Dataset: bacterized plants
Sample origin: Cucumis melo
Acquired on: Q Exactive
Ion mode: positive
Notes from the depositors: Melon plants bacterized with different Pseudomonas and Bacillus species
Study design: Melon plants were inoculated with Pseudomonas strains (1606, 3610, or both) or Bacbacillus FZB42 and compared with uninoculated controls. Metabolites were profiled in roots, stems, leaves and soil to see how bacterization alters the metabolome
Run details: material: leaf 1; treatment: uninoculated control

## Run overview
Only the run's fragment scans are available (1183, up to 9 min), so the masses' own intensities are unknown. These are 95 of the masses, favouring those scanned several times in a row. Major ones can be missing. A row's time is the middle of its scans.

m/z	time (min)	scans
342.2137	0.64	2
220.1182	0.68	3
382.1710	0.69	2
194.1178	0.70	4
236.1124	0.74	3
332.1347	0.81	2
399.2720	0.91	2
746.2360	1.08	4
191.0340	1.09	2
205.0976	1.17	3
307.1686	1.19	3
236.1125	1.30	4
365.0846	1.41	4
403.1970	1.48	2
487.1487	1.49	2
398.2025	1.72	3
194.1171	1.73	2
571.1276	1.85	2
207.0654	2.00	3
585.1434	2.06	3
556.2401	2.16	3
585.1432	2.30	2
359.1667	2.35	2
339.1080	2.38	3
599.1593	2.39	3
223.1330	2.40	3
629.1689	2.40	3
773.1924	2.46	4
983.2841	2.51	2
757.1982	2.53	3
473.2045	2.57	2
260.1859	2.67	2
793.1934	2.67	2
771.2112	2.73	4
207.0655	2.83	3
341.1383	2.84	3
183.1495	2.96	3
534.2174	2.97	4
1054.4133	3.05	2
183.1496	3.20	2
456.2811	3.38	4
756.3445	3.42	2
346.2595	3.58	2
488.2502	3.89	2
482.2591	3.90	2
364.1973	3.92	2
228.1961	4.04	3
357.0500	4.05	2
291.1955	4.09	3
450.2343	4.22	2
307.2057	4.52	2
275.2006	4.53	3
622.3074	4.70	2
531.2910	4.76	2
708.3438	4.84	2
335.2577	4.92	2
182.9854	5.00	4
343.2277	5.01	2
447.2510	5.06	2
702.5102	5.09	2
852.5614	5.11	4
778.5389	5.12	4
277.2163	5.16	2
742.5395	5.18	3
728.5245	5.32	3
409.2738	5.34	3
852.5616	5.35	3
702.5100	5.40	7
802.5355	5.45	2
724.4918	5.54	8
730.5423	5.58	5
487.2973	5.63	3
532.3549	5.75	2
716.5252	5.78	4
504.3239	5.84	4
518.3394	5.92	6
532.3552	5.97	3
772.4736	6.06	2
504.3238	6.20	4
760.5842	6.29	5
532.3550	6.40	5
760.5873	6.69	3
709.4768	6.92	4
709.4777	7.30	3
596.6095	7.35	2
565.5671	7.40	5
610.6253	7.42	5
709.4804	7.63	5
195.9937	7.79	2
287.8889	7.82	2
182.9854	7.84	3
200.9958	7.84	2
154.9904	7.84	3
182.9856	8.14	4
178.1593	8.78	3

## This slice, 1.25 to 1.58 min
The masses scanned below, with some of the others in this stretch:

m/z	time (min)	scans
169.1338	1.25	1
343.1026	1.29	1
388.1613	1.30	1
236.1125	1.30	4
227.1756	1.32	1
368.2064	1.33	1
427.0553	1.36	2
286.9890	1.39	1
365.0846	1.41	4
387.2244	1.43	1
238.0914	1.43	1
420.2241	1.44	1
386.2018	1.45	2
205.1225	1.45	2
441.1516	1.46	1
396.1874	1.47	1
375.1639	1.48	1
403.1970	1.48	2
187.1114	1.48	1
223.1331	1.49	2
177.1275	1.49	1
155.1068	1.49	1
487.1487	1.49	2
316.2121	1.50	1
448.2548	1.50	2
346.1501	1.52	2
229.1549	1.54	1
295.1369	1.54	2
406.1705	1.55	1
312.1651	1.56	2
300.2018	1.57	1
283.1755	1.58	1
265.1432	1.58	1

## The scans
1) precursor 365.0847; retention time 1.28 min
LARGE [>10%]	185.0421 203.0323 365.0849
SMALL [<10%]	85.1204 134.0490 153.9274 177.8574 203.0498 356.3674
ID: Likely Caffeic acid hexoside, O=C(C=Cc1ccc(O)c(O)c1)OC1OC(CO)C(O)C(O)C1O or a close isomer (C15H18O9, [M+Na]+). Confidence 0.70.
Peak formulas, by exact mass: m/z 365.0849 C15H18NaO9+ (precursor); m/z 203.0323 C9H8NaO4+; m/z 185.0421 C6H10NaO5+
Structure candidates for C15H18O9 [M+Na]+, most likely first: Caffeic acid hexoside, O=C(C=Cc1ccc(O)c(O)c1)OC1OC(CO)C(O)C(O)C1O: 32%; Glucocaffeic acid, O=C(O)C=Cc1ccc(OC2OC(CO)C(O)C(O)C2O)c(O)c1: 6%; Caffeic acid 3-glucoside, O=C(O)C=Cc1ccc(O)c(OC2OC(CO)C(O)C(O)C2O)c1: 5%; O=C(O)C(=Cc1ccc(O)cc1)OC1OC(CO)C(O)C(O)C1O: 4%; not listed: 53%

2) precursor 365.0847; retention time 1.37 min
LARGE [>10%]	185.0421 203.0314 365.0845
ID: Tentatively Caffeic acid hexoside, O=C(C=Cc1ccc(O)c(O)c1)OC1OC(CO)C(O)C(O)C1O or a related isomer (C15H18O9, [M+Na]+). Confidence 0.60.
Peak formulas, by exact mass: m/z 365.0845 C15H18NaO9+ (precursor); m/z 203.0314 C9H8NaO4+; m/z 185.0421 C6H10NaO5+
Structure candidates for C15H18O9 [M+Na]+, most likely first: Caffeic acid hexoside, O=C(C=Cc1ccc(O)c(O)c1)OC1OC(CO)C(O)C(O)C1O: 28%; Caffeic acid 3-glucoside, O=C(O)C=Cc1ccc(O)c(OC2OC(CO)C(O)C(O)C2O)c1: 6%; Glucocaffeic acid, O=C(O)C=Cc1ccc(OC2OC(CO)C(O)C(O)C2O)c(O)c1: 6%; O=C(O)C(=Cc1ccc(O)cc1)OC1OC(CO)C(O)C(O)C1O: 5%; not listed: 55%

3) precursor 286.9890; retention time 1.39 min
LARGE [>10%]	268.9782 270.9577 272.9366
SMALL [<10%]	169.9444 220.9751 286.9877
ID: Neutral losses: H2O to 268.9782. Tentative formulas, best first: C10H8ClN2O4S+ 0.53. The first would be C10H7ClN2O4S as [M+H]+. Assuming C10H8ClN2O4S+: fragment formulas: 270.9577 C9H4ClN2O4S+, 268.9782 C10H6ClN2O3S+.

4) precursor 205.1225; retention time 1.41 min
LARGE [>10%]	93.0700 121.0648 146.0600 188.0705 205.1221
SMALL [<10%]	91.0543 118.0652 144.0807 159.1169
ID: Ion formula C13H17O2+; adduct and structure open. This scan alone may not settle the call. Confidence 0.98.
Peak formulas, by exact mass: m/z 205.1221 C13H17O2+ (precursor); m/z 121.0648 C8H9O+; m/z 93.0700 C7H9+; m/z 91.0543 C7H7+

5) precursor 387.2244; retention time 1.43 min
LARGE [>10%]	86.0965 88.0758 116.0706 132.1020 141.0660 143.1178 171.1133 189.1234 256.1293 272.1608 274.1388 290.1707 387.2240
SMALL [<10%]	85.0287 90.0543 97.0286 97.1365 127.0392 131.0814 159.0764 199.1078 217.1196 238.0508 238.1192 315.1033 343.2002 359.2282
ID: Ion formula probably C17H31N4O6+. Confidence 0.61.
Peak formulas, by exact mass: m/z 387.2240 C17H31N4O6+ (precursor); m/z 290.1707 C12H24N3O5+; m/z 274.1388 C11H20N3O5+; m/z 272.1608 C12H22N3O4+; m/z 256.1293 C11H18N3O4+; m/z 238.1192 C11H16N3O3+; m/z 199.1078 C9H15N2O3+; m/z 189.1234 C8H17N2O3+; m/z 171.1133 C8H15N2O2+; m/z 159.0764 C6H11N2O3+; m/z 143.1178 C7H15N2O+; m/z 141.0660 C6H9N2O2+; m/z 132.1020 C6H14NO2+; m/z 116.0706 C5H10NO2+; m/z 88.0758 C4H10NO+; m/z 86.0965 C5H12N+; m/z 85.0287 C4H5O2+
Structure candidates for C17H30N4O6 [M+H]+, most likely first: CCC(C)C(NC(=O)CNC(=O)C(NC(=O)C1CCCN1)C(C)O)C(=O)O (in silico): 6%; CC(C)CC(NC(=O)CNC(=O)C(NC(=O)C1CCCN1)C(C)O)C(=O)O (in silico): 5%; not listed: 89%

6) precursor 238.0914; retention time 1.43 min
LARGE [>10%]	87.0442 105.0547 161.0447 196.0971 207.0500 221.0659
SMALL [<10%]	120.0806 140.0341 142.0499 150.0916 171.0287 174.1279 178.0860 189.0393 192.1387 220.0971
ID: Ion C8H16NO7+, likely [M+NH4]+ of C8H12O7; structure open. Confidence 0.95. Class: Carboxylic acids and derivatives.
Peak formulas, by exact mass: m/z 221.0659 C8H13O7+; m/z 207.0500 C7H11O7+; m/z 189.0393 C7H9O6+; m/z 171.0287 C7H7O5+; m/z 161.0447 C6H9O5+; m/z 105.0547 C4H9O3+; m/z 87.0442 C4H7O2+

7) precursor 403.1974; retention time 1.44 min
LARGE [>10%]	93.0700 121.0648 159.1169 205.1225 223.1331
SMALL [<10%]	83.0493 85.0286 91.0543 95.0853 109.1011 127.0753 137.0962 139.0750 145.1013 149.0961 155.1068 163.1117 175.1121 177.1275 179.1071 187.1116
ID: Ion C19H31O9+, likely [M+H]+ of C19H30O9; structure open. Confidence 0.84.
Peak formulas, by exact mass: m/z 223.1331 C13H19O3+; m/z 205.1225 C13H17O2+; m/z 187.1116 C13H15O+; m/z 159.1169 C12H15+; m/z 155.1068 C9H15O2+; m/z 137.0962 C9H13O+; m/z 127.0753 C7H11O2+; m/z 121.0648 C8H9O+; m/z 93.0700 C7H9+; m/z 83.0493 C5H7O+

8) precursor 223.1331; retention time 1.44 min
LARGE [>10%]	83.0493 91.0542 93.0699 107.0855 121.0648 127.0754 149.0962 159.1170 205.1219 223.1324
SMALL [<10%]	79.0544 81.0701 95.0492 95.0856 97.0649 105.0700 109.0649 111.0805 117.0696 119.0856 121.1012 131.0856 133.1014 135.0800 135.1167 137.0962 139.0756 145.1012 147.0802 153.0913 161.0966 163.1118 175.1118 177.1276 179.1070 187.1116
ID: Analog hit: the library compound | CC(=O)CCCCC(=O)CCCCC(=O)O | [M+H-H2O]+ | delta +12.0000 | +C. That gives C13H19O3+. The formula is firmer than the structure.
Peak formulas, by exact mass: m/z 223.1324 C13H19O3+ (precursor); m/z 205.1219 C13H17O2+; m/z 187.1116 C13H15O+; m/z 177.1276 C12H17O+; m/z 175.1118 C12H15O+; m/z 163.1118 C11H15O+; m/z 159.1170 C12H15+; m/z 153.0913 C9H13O2+; m/z 147.0802 C10H11O+; m/z 145.1012 C11H13+; m/z 139.0756 C8H11O2+; m/z 135.0800 C9H11O+; m/z 133.1014 C10H13+; m/z 131.0856 C10H11+; m/z 127.0754 C7H11O2+; m/z 121.1012 C9H13+; m/z 121.0648 C8H9O+; m/z 119.0856 C9H11+; m/z 117.0696 C9H9+; m/z 111.0805 C7H11O+; m/z 109.0649 C7H9O+; m/z 107.0855 C8H11+; m/z 105.0700 C8H9+; m/z 97.0649 C6H9O+; m/z 95.0856 C7H11+; m/z 95.0492 C6H7O+; m/z 93.0699 C7H9+; m/z 91.0542 C7H7+; m/z 83.0493 C5H7O+; m/z 81.0701 C6H9+; m/z 79.0544 C6H7+

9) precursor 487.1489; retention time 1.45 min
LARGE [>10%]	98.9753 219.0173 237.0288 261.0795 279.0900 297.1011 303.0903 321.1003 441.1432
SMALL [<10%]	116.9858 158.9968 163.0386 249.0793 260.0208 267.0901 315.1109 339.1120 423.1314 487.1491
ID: Neutral losses: CH2O2 to 441.1432. Tentative formulas, best first: C18H33O11P2+ 0.13.

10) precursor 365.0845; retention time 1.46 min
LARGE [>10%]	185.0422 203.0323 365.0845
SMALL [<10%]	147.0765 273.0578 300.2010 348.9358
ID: Ion formula probably C15H18NaO9+. Confidence 0.83.
Peak formulas, by exact mass: m/z 365.0845 C15H18NaO9+ (precursor); m/z 203.0323 C9H8NaO4+; m/z 185.0422 C6H10NaO5+
Structure candidates for C15H18O9 [M+Na]+, most likely first: Caffeic acid 3-glucoside, O=C(O)C=Cc1ccc(O)c(OC2OC(CO)C(O)C(O)C2O)c1: 14%; Glucocaffeic acid, O=C(O)C=Cc1ccc(OC2OC(CO)C(O)C(O)C2O)c(O)c1: 6%; O=C(O)C(=Cc1ccc(O)cc1)OC1OC(CO)C(O)C(O)C1O: 4%; not listed: 76%

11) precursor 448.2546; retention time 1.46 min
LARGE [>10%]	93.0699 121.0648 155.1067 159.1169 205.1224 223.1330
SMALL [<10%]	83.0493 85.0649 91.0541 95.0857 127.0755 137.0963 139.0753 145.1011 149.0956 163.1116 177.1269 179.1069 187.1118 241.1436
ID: Ion formula probably C21H38NO9+. Confidence 0.60.
Peak formulas, by exact mass: m/z 241.1436 C13H21O4+; m/z 223.1330 C13H19O3+; m/z 205.1224 C13H17O2+; m/z 187.1118 C13H15O+; m/z 177.1269 C12H17O+; m/z 159.1169 C12H15+; m/z 155.1067 C9H15O2+; m/z 137.0963 C9H13O+; m/z 127.0755 C7H11O2+; m/z 121.0648 C8H9O+; m/z 93.0699 C7H9+; m/z 83.0493 C5H7O+

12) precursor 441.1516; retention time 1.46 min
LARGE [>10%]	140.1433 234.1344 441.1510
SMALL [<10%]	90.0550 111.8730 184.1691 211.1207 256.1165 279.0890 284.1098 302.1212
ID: Appears at about the same time as scan 7, and the two masses fit one molecule, C19H30O9, as [M+H]+ there and [M+K]+ here. So this ion is probably C19H30KO9+.

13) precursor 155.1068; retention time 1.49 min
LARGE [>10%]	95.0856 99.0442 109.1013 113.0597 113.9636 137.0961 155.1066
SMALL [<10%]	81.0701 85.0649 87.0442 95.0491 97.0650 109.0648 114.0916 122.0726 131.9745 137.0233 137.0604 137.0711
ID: Ion C9H15O2+, likely [M+H]+ of C9H14O2; structure open. This scan alone may not settle the call. Confidence 0.92.
Peak formulas, by exact mass: m/z 155.1066 C9H15O2+ (precursor); m/z 137.0961 C9H13O+; m/z 113.0597 C6H9O2+; m/z 109.1013 C8H13+; m/z 109.0648 C7H9O+; m/z 99.0442 C5H7O2+; m/z 97.0650 C6H9O+; m/z 95.0856 C7H11+; m/z 95.0491 C6H7O+; m/z 87.0442 C4H7O2+; m/z 81.0701 C6H9+
Structure candidates for C9H14O2 [M+H]+, most likely first: 2-nonen-4-olide, CCCCCC1C=CC(=O)O1: 39%; 2-butan-2-yl-2,3-dihydropyran-6-one, CCC(C)C1CC=CC(=O)O1: 5%; 2-butyl-3-methyl-2H-furan-5-one, CCCCC1OC(=O)C=C1C: 3%; not listed: 53%

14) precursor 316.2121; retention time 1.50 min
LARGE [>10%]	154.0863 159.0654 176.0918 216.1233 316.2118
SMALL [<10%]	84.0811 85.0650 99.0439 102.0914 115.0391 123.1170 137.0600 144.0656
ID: [M+H]+ of C16H29NO5; best candidate, uncertain: COC(=O)CCC(=O)OCCN1C(C)(C)CC(O)CC1(C)C. Confidence 0.66.
Peak formulas, by exact mass: m/z 316.2118 C16H30NO5+ (precursor); m/z 216.1233 C10H18NO4+; m/z 176.0918 C7H14NO4+; m/z 159.0654 C7H11O4+; m/z 154.0863 C8H12NO2+; m/z 115.0391 C5H7O3+; m/z 102.0914 C5H12NO+; m/z 99.0439 C5H7O2+; m/z 85.0650 C5H9O+; m/z 84.0811 C5H10N+
Structure candidates for C16H29NO5 [M+H]+, most likely first: COC(=O)CCC(=O)OCCN1C(C)(C)CC(O)CC1(C)C: 66%; C=C(CC(=O)OC)OOCCN1C(C)(C)CC(O)CC1(C)C: 6%; COC(=O)CCC(=O)OCCN1C(C)(C)CCC(O)C1(C)C: 3%; not listed: 25%

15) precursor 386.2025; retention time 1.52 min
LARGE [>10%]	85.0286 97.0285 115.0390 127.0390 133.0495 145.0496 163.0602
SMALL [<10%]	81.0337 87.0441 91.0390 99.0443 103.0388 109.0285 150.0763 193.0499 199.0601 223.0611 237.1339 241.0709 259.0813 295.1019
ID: Ion C15H32NO10+, likely [M+NH4]+ of C15H28O10; structure open. Confidence 1.00.
Peak formulas, by exact mass: m/z 237.1339 C10H21O6+; m/z 163.0602 C6H11O5+; m/z 145.0496 C6H9O4+; m/z 133.0495 C5H9O4+; m/z 127.0390 C6H7O3+; m/z 115.0390 C5H7O3+; m/z 109.0285 C6H5O2+; m/z 99.0443 C5H7O2+; m/z 97.0285 C5H5O2+; m/z 87.0441 C4H7O2+; m/z 85.0286 C4H5O2+
Structure candidates for C15H28O10 [M+NH4]+, most likely first: CCCCOC1OC(COC2OCC(O)C(O)C2O)C(O)C(O)C1O (in silico): 7%; CCC(C)OC1OC(COC2OCC(O)C(O)C2O)C(O)C(O)C1O (in silico): 5%; CC(C)COC1OC(COC2OCC(O)C(O)C2O)C(O)C(O)C1O (in silico): 4%; not listed: 84%

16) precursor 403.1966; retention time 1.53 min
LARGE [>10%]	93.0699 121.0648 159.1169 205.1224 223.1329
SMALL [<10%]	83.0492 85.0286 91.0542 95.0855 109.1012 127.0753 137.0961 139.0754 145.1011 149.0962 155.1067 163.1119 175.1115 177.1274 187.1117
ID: Ion C19H31O9+, likely [M+H]+ of C19H30O9; structure open. Confidence 0.84.
Peak formulas, by exact mass: m/z 223.1329 C13H19O3+; m/z 205.1224 C13H17O2+; m/z 187.1117 C13H15O+; m/z 177.1274 C12H17O+; m/z 159.1169 C12H15+; m/z 155.1067 C9H15O2+; m/z 149.0962 C10H13O+; m/z 127.0753 C7H11O2+; m/z 121.0648 C8H9O+; m/z 93.0699 C7H9+; m/z 83.0492 C5H7O+

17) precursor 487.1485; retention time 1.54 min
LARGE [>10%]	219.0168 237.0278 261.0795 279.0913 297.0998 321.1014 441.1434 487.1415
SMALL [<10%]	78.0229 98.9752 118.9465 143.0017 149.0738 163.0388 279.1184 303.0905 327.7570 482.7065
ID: Neutral losses: CH2O2 to 441.1434. Tentative formulas, best first: C23H27N4O4S2+ 0.14.

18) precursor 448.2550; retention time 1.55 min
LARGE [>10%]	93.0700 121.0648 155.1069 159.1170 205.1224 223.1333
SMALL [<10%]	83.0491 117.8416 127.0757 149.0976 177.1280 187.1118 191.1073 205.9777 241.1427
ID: Ion formula probably C21H38NO9+. Confidence 0.60.
Peak formulas, by exact mass: m/z 241.1427 C13H21O4+; m/z 223.1333 C13H19O3+; m/z 205.1224 C13H17O2+; m/z 187.1118 C13H15O+; m/z 159.1170 C12H15+; m/z 155.1069 C9H15O2+; m/z 121.0648 C8H9O+; m/z 93.0700 C7H9+

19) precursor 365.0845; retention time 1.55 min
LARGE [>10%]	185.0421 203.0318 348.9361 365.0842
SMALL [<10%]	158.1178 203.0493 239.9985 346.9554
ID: Tentatively Caffeic acid hexoside, O=C(C=Cc1ccc(O)c(O)c1)OC1OC(CO)C(O)C(O)C1O or a related isomer (C15H18O9, [M+Na]+). Confidence 0.68.
Peak formulas, by exact mass: m/z 365.0842 C15H18NaO9+ (precursor); m/z 203.0318 C9H8NaO4+; m/z 185.0421 C6H10NaO5+
Structure candidates for C15H18O9 [M+Na]+, most likely first: Caffeic acid hexoside, O=C(C=Cc1ccc(O)c(O)c1)OC1OC(CO)C(O)C(O)C1O: 31%; Glucocaffeic acid, O=C(O)C=Cc1ccc(OC2OC(CO)C(O)C(O)C2O)c(O)c1: 6%; Caffeic acid 3-glucoside, O=C(O)C=Cc1ccc(O)c(OC2OC(CO)C(O)C(O)C2O)c1: 5%; O=C(O)C(=Cc1ccc(O)cc1)OC1OC(CO)C(O)C(O)C1O: 4%; not listed: 54%

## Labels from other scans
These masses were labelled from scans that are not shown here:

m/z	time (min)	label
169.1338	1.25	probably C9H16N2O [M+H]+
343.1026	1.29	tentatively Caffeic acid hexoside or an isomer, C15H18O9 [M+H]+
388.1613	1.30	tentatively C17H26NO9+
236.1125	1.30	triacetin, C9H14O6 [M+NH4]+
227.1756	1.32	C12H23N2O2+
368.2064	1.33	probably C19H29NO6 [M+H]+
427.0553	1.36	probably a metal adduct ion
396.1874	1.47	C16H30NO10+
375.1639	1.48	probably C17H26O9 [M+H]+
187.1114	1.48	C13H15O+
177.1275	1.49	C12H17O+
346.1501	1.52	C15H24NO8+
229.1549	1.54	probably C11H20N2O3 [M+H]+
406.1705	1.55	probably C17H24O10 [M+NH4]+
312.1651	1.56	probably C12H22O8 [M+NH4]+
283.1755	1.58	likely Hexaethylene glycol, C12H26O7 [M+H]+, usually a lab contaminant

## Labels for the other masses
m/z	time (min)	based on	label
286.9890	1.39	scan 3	unassigned
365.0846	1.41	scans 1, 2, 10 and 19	likely Caffeic acid hexoside or an isomer, C15H18O9 [M+Na]+
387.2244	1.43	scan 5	tentatively C17H31N4O6+
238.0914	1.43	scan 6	probably C8H12O7 [M+NH4]+
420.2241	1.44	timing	probably [M+NH4]+ of the molecule that gives 403.1970 (C19H30O9)
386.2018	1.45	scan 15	probably C15H28O10 [M+NH4]+
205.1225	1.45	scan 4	probably C13H17O2+
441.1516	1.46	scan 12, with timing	probably [M+K]+ of the molecule that gives 403.1970 (C19H30O9)
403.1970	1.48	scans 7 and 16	probably C19H30O9 [M+H]+
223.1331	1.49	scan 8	C13H19O3+
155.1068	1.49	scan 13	probably C9H14O2 [M+H]+
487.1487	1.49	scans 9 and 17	unassigned
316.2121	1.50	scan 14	tentatively COC(=O)CCC(=O)OCCN1C(C)(C)CC(O)CC1(C)C, C16H29NO5 [M+H]+, usually a lab contaminant
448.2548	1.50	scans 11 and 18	tentatively C21H38NO9+
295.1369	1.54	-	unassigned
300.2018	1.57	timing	probably [M+NH4]+ of the molecule that gives 283.1755 (likely Hexaethylene glycol), usually a lab contaminant
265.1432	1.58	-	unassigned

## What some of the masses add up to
- At 1.48 min, 3 masses probably come from one molecule, C19H30O9: 403.1970 [M+H]+, 420.2241 [M+NH4]+ and 441.1516 [M+K]+.
- At 1.58 min, 2 masses probably come from one molecule, likely Hexaethylene glycol (C12H26O7), usually a lab contaminant: 283.1755 [M+H]+ and 300.2018 [M+NH4]+.